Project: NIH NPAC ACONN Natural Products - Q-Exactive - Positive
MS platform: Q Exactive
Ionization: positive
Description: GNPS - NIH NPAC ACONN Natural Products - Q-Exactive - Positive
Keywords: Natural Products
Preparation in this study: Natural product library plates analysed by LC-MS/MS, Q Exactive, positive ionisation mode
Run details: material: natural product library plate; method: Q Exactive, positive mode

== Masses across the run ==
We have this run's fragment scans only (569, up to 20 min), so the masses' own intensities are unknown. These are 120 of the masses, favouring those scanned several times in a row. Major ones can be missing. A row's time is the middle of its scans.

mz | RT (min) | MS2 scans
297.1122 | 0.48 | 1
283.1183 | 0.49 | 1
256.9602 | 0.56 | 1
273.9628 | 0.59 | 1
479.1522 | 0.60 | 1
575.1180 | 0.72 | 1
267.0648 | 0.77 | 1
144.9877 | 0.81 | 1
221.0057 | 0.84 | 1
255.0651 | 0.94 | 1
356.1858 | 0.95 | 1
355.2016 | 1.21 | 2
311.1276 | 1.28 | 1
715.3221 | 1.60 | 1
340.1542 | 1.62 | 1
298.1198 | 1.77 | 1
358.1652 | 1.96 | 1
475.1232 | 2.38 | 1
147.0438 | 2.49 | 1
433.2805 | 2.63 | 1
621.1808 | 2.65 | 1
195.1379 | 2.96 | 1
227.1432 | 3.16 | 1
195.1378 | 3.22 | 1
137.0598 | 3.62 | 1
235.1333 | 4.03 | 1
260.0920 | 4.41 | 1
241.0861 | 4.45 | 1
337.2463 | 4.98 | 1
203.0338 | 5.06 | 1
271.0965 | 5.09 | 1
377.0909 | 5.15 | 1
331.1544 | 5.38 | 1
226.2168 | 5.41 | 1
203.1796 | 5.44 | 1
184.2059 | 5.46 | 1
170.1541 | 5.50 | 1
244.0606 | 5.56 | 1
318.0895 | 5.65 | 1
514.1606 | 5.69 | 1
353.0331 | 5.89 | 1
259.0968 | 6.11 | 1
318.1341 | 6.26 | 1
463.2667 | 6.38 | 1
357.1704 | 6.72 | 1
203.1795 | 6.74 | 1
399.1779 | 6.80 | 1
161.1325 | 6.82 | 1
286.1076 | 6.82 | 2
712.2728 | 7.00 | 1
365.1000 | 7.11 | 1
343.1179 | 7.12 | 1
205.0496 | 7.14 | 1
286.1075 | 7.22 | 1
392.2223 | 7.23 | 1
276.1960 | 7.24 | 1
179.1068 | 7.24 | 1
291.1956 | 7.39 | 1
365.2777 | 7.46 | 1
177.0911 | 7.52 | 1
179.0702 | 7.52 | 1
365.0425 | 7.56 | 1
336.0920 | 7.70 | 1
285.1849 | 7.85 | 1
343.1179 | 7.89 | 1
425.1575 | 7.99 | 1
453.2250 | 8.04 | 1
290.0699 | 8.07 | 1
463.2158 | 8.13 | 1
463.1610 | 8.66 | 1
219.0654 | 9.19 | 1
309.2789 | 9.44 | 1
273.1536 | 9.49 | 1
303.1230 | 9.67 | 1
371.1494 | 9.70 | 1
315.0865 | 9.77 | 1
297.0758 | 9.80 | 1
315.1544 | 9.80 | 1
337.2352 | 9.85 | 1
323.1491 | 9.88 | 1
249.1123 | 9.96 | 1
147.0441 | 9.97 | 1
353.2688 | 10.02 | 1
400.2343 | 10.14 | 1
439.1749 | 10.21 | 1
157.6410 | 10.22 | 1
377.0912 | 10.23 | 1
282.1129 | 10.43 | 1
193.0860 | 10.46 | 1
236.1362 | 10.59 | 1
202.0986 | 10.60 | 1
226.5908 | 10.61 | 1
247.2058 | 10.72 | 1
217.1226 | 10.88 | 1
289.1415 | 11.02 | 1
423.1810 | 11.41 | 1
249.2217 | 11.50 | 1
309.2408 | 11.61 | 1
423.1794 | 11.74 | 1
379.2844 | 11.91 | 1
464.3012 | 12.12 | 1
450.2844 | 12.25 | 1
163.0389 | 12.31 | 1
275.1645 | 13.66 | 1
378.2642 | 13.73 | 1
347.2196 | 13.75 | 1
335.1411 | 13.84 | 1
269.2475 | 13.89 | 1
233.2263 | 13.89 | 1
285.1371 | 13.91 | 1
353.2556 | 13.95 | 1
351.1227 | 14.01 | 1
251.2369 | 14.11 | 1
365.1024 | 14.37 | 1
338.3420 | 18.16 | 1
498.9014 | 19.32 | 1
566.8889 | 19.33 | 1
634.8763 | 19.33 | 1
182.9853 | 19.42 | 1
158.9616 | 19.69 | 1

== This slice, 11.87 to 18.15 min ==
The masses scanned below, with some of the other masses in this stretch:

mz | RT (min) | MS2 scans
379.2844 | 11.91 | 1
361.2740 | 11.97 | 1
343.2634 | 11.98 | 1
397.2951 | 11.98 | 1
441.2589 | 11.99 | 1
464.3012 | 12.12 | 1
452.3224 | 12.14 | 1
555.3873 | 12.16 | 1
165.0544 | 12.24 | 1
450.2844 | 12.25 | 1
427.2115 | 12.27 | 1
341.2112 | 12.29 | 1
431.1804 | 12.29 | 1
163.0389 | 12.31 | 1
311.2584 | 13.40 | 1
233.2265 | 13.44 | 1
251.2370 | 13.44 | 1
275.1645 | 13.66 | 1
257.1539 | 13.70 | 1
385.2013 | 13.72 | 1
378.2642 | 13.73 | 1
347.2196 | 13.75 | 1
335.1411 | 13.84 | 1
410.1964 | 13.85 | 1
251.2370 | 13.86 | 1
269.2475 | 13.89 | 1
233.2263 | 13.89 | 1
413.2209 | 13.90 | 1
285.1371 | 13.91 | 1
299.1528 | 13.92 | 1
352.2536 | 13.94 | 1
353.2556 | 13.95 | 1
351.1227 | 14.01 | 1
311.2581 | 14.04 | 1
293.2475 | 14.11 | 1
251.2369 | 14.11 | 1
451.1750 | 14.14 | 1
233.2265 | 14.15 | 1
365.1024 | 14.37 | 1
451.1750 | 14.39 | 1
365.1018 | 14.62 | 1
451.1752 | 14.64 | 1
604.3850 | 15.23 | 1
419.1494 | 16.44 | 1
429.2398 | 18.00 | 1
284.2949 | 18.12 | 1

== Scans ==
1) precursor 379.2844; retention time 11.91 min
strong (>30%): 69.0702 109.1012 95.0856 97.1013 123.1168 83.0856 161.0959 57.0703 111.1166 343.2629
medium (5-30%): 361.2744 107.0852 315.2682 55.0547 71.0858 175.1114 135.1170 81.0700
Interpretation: Fragment formulas: 109.1012 C8H13+, 97.1013 C7H13+, 95.0856 C7H11+, 69.0702 C5H9+. Radiclonic acid, C23H40O5, [M+H-H2O]+, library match (level 2). SMILES CCC(C)CC(C)CC(CO)CC(C)C=C(C)C=C(CC(C)C(=O)O)C(=O)O Branching and double-bond position are not determined by this spectrum. Class: Prenol lipids.

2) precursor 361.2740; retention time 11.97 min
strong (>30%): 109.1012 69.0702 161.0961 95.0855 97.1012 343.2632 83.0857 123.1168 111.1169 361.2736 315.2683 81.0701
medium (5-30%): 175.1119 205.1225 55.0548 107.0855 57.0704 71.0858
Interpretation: Comes out with scan 1, and the two masses fit one molecule, C23H40O5, as [M+H-H2O]+ there and [M+H-2H2O]+ here. The ion is then C23H37O3+.

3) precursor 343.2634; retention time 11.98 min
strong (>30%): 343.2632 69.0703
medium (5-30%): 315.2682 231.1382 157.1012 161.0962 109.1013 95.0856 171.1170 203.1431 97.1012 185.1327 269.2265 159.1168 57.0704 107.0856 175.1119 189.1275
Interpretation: Assigned ions: 315.2682 C22H35O+, 69.0703 C5H9+. Ion formula C23H35O2+; adduct and structure open. (p = 1.00)

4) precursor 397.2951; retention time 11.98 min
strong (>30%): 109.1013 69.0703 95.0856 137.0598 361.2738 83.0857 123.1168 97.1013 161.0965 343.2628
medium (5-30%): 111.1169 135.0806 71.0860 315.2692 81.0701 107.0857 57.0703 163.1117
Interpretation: Elutes with scan 1, and together they fit one molecule, C23H40O5, as [M+H-H2O]+ there and [M+H]+ here. From this scan alone: Fragment formulas: 109.1013 C8H13+, 69.0703 C5H9+. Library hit: C(=C(C)C=C(C)CC(CO)CC(C)CC(C)CC)C(CC(C)C(=O)O)C(=O)O; C23H40O5; [M+H]+.

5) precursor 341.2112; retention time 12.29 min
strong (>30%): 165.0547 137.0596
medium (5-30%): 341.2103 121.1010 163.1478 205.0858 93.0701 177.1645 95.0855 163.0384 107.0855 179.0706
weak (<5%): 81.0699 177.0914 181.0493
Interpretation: Ion formula C22H29O3+; adduct and structure open. (p = 0.97)

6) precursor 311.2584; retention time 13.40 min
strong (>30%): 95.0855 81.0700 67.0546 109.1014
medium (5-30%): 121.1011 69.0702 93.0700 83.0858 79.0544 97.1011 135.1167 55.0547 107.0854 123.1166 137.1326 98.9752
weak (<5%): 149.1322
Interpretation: Peaks explained: 109.1014 C8H13+, 95.0855 C7H11+, 81.0700 C6H9+, 67.0546 C5H7+. Ion formula C19H35O3+; adduct and structure open. (p = 1.00) Likely class: Fatty Acyls.

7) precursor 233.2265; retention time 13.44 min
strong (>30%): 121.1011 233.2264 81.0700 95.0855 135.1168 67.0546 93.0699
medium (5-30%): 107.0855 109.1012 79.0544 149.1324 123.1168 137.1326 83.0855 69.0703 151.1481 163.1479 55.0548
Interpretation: Assigned ions: 135.1168 C10H15+, 121.1011 C9H13+, 95.0855 C7H11+, 81.0700 C6H9+. Ion formula C17H29+; adduct and structure open. (p = 1.00)

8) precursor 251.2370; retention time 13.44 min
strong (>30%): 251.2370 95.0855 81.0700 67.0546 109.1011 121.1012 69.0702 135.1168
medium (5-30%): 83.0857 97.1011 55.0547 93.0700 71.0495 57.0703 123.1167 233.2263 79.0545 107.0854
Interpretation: Fragment formulas: 95.0855 C7H11+, 81.0700 C6H9+, 67.0546 C5H7+. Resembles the [M+H-H2O]+ spectrum of FA 18:1 (m/z 265.2526); the precursor differs by -CH2. That gives C17H31O+.

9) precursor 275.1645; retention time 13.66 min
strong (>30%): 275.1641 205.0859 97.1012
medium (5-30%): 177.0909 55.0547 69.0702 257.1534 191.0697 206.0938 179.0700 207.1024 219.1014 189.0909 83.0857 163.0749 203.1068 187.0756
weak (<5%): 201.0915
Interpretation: Fragments: 205.0859 C12H13O3+, 177.0909 C11H13O2+, 97.1012 C7H13+, 55.0547 C4H7+. Ion formula C17H23O3+; adduct and structure open. (p = 0.99)

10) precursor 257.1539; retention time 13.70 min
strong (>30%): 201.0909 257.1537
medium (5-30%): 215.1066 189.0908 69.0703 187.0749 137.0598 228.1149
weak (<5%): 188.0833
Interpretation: Assigned ions: 215.1066 C14H15O2+, 201.0909 C13H13O2+, 189.0908 C12H13O2+, 187.0749 C12H11O2+, 137.0598 C8H9O2+, 69.0703 C5H9+. Ion formula C17H21O2+; adduct and structure open. (p = 0.99)

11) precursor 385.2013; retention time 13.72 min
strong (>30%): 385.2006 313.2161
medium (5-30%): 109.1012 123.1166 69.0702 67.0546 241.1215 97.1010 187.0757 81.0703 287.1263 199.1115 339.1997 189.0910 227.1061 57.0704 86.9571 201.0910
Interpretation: Assigned product ions: 313.2161 C21H29O2+, 109.1012 C8H13+. Best ion formula, uncertain: C23H29O5+. (p = 0.85)

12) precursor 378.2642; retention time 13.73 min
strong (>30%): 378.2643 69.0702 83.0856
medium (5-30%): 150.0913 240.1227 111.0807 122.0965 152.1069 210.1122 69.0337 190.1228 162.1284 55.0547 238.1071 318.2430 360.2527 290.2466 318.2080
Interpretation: Peaks explained: 240.1227 C12H18NO4+, 150.0913 C9H12NO+, 122.0965 C8H12N+, 111.0807 C7H11O+, 83.0856 C6H11+, 69.0702 C5H9+. Ion formula C22H36NO4+; adduct and structure open. (p = 0.99)

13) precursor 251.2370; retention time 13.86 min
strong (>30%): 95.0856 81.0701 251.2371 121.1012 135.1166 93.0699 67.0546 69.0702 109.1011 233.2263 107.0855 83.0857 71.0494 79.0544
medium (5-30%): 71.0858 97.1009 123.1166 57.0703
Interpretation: Peaks explained: 135.1166 C10H15+, 121.1012 C9H13+, 95.0856 C7H11+, 93.0699 C7H9+, 81.0701 C6H9+, 67.0546 C5H7+. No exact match. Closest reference: FA 18:1 ([M+H-H2O]+ 265.2526), shifted by -14.0157 (-CH2). That gives C17H31O+.

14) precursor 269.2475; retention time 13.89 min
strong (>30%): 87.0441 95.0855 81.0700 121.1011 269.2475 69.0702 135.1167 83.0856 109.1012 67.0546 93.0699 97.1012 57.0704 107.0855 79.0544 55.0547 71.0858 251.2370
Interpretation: Ion formula C17H33O2+; adduct and structure open. (p = 1.00)

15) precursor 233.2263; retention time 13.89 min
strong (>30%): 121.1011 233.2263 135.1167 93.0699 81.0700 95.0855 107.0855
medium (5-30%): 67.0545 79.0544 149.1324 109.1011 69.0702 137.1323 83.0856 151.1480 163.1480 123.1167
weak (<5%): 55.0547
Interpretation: Fragments: 135.1167 C10H15+, 121.1011 C9H13+. Ion formula C17H29+; adduct and structure open. (p = 1.00)

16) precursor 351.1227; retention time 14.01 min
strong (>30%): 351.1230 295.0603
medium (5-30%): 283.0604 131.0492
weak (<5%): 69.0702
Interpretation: Fragment formulas: 295.0603 C17H11O5+, 283.0604 C16H11O5+, 131.0492 C9H7O+, 69.0702 C5H9+. Ion formula C21H19O5+; adduct and structure open. (p = 1.00)

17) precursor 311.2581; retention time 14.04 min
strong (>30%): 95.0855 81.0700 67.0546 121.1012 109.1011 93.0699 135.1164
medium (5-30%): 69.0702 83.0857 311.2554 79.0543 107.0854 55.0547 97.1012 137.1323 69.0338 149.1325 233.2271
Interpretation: Fragments: 121.1012 C9H13+, 109.1011 C8H13+, 95.0855 C7H11+, 93.0699 C7H9+, 81.0700 C6H9+, 67.0546 C5H7+. Ion formula C19H35O3+; adduct and structure open. (p = 1.00) Likely class: Fatty Acyls.

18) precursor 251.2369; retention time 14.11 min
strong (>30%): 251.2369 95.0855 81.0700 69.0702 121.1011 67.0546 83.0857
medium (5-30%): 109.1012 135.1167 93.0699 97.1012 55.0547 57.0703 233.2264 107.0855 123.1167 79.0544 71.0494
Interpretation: Fragment formulas: 95.0855 C7H11+, 81.0700 C6H9+. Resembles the [M+H-H2O]+ spectrum of FA 18:1 (m/z 265.2526); the precursor differs by -CH2. Ion formula C17H31O+.

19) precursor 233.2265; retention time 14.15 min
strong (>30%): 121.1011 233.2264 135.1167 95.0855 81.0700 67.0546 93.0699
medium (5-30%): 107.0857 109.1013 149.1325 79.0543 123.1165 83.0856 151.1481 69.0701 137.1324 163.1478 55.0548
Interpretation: Assigned product ions: 135.1167 C10H15+, 121.1011 C9H13+, 95.0855 C7H11+, 81.0700 C6H9+. Ion formula C17H29+; adduct and structure open. (p = 1.00)

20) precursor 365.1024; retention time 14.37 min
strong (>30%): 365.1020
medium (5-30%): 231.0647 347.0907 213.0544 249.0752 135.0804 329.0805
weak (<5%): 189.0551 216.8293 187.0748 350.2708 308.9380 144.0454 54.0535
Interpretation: Fragment formulas: 347.0907 C21H15O5+, 249.0752 C13H13O5+, 231.0647 C13H11O4+, 213.0544 C13H9O3+. Ion formula C21H17O6+; adduct and structure open. (p = 0.98)

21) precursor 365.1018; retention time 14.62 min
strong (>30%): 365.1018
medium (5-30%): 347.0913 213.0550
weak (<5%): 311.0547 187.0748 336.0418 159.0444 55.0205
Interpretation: Assigned ions: 347.0913 C21H15O5+, 311.0547 C17H11O6+, 213.0550 C13H9O3+, 187.0748 C12H11O2+, 159.0444 C10H7O2+. Ion formula C21H17O6+; adduct and structure open. (p = 0.99)

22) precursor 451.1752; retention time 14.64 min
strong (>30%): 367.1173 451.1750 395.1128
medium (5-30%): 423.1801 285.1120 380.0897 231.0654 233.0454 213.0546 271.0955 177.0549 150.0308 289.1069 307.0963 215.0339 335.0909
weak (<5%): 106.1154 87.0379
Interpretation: Fragments: 423.1801 C25H27O6+, 395.1128 C22H19O7+, 367.1173 C21H19O6+, 285.1120 C17H17O4+, 233.0454 C12H9O5+, 231.0654 C13H11O4+. Best ion formula, uncertain: C26H27O7+. (p = 0.76)

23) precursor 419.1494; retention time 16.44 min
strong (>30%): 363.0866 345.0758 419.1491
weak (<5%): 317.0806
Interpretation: Fragments: 363.0866 C21H15O6+, 345.0758 C21H13O5+. Ion formula C25H23O6+; adduct and structure open. (p = 0.99)

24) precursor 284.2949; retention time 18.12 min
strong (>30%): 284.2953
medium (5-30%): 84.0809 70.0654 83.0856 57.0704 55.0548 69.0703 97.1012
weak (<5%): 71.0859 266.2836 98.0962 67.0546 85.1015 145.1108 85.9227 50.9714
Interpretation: Assigned ions: 84.0809 C5H10N+, 83.0856 C6H11+, 70.0654 C4H8N+. Likely formula C18H37NO ([M+H]+, ion C18H38NO+). (p = 0.90).
Possible structures for C18H37NO [M+H]+ (probability): N-octadecylidenehydroxylamine, CCCCCCCCCCCCCCCCCC=NO, p=18%; other, p=82%

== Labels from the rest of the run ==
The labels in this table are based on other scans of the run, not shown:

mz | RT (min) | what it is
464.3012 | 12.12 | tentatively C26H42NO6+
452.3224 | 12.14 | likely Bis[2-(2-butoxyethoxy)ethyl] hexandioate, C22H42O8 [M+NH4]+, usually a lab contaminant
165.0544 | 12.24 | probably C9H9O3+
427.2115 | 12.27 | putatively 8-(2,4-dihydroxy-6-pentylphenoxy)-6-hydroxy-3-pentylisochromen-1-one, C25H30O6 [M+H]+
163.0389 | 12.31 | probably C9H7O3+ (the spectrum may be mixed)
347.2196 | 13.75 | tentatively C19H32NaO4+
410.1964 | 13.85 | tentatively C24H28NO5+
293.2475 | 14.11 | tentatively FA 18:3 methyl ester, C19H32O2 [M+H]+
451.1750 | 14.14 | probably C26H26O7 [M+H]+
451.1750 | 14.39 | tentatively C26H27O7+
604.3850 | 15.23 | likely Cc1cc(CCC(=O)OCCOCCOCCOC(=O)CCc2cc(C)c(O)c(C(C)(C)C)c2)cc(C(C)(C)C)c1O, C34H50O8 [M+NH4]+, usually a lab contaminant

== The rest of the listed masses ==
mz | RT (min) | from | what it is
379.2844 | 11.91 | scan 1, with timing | putatively Radiclonic acid or an isomer, C23H40O5 [M+H-H2O]+, though it may just be [M+H-H2O]+ of the molecule that gives 397.2951 (C23H40O5)
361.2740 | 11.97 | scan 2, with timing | probably [M+H-2H2O]+ of the molecule that gives 397.2951 (C23H40O5)
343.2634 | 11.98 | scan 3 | C23H35O2+
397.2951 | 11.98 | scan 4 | putatively CCC(C)CC(C)CC(CO)CC(C)=CC(C)=CC(CC(C)C(=O)O)C(=O)O, C23H40O5 [M+H]+
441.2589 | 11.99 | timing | probably [M+2Na-H]+ of the molecule that gives 397.2951 (C23H40O5)
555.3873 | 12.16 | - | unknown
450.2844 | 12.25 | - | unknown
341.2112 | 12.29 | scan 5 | C22H29O3+
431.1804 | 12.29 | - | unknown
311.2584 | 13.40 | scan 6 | C19H35O3+
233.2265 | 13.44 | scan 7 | C17H29+
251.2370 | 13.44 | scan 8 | C17H31O+
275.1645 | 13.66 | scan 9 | C17H23O3+
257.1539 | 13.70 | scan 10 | C17H21O2+
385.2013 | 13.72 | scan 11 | tentatively C23H29O5+
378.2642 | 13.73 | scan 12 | C22H36NO4+
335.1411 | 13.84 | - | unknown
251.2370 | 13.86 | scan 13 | C17H31O+
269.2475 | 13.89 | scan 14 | C17H33O2+
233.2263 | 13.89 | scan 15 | C17H29+
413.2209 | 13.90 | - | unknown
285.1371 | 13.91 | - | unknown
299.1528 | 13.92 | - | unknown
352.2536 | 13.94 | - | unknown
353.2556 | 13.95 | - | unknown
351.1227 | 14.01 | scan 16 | C21H19O5+
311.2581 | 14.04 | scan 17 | C19H35O3+
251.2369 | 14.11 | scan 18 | C17H31O+
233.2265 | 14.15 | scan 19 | C17H29+
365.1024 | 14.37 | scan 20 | C21H17O6+
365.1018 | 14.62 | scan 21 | C21H17O6+
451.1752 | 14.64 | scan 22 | tentatively C26H27O7+
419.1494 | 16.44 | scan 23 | C25H23O6+
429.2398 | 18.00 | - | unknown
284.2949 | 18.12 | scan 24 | probably C18H37NO [M+H]+

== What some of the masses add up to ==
- At 11.98 min, 3 masses probably come from one molecule, putatively CCC(C)CC(C)CC(CO)CC(C)=CC(C)=CC(CC(C)C(=O)O)C(=O)O (C23H40O5): 397.2951 [M+H]+, 361.2740 [M+H-2H2O]+ and 441.2589 [M+2Na-H]+.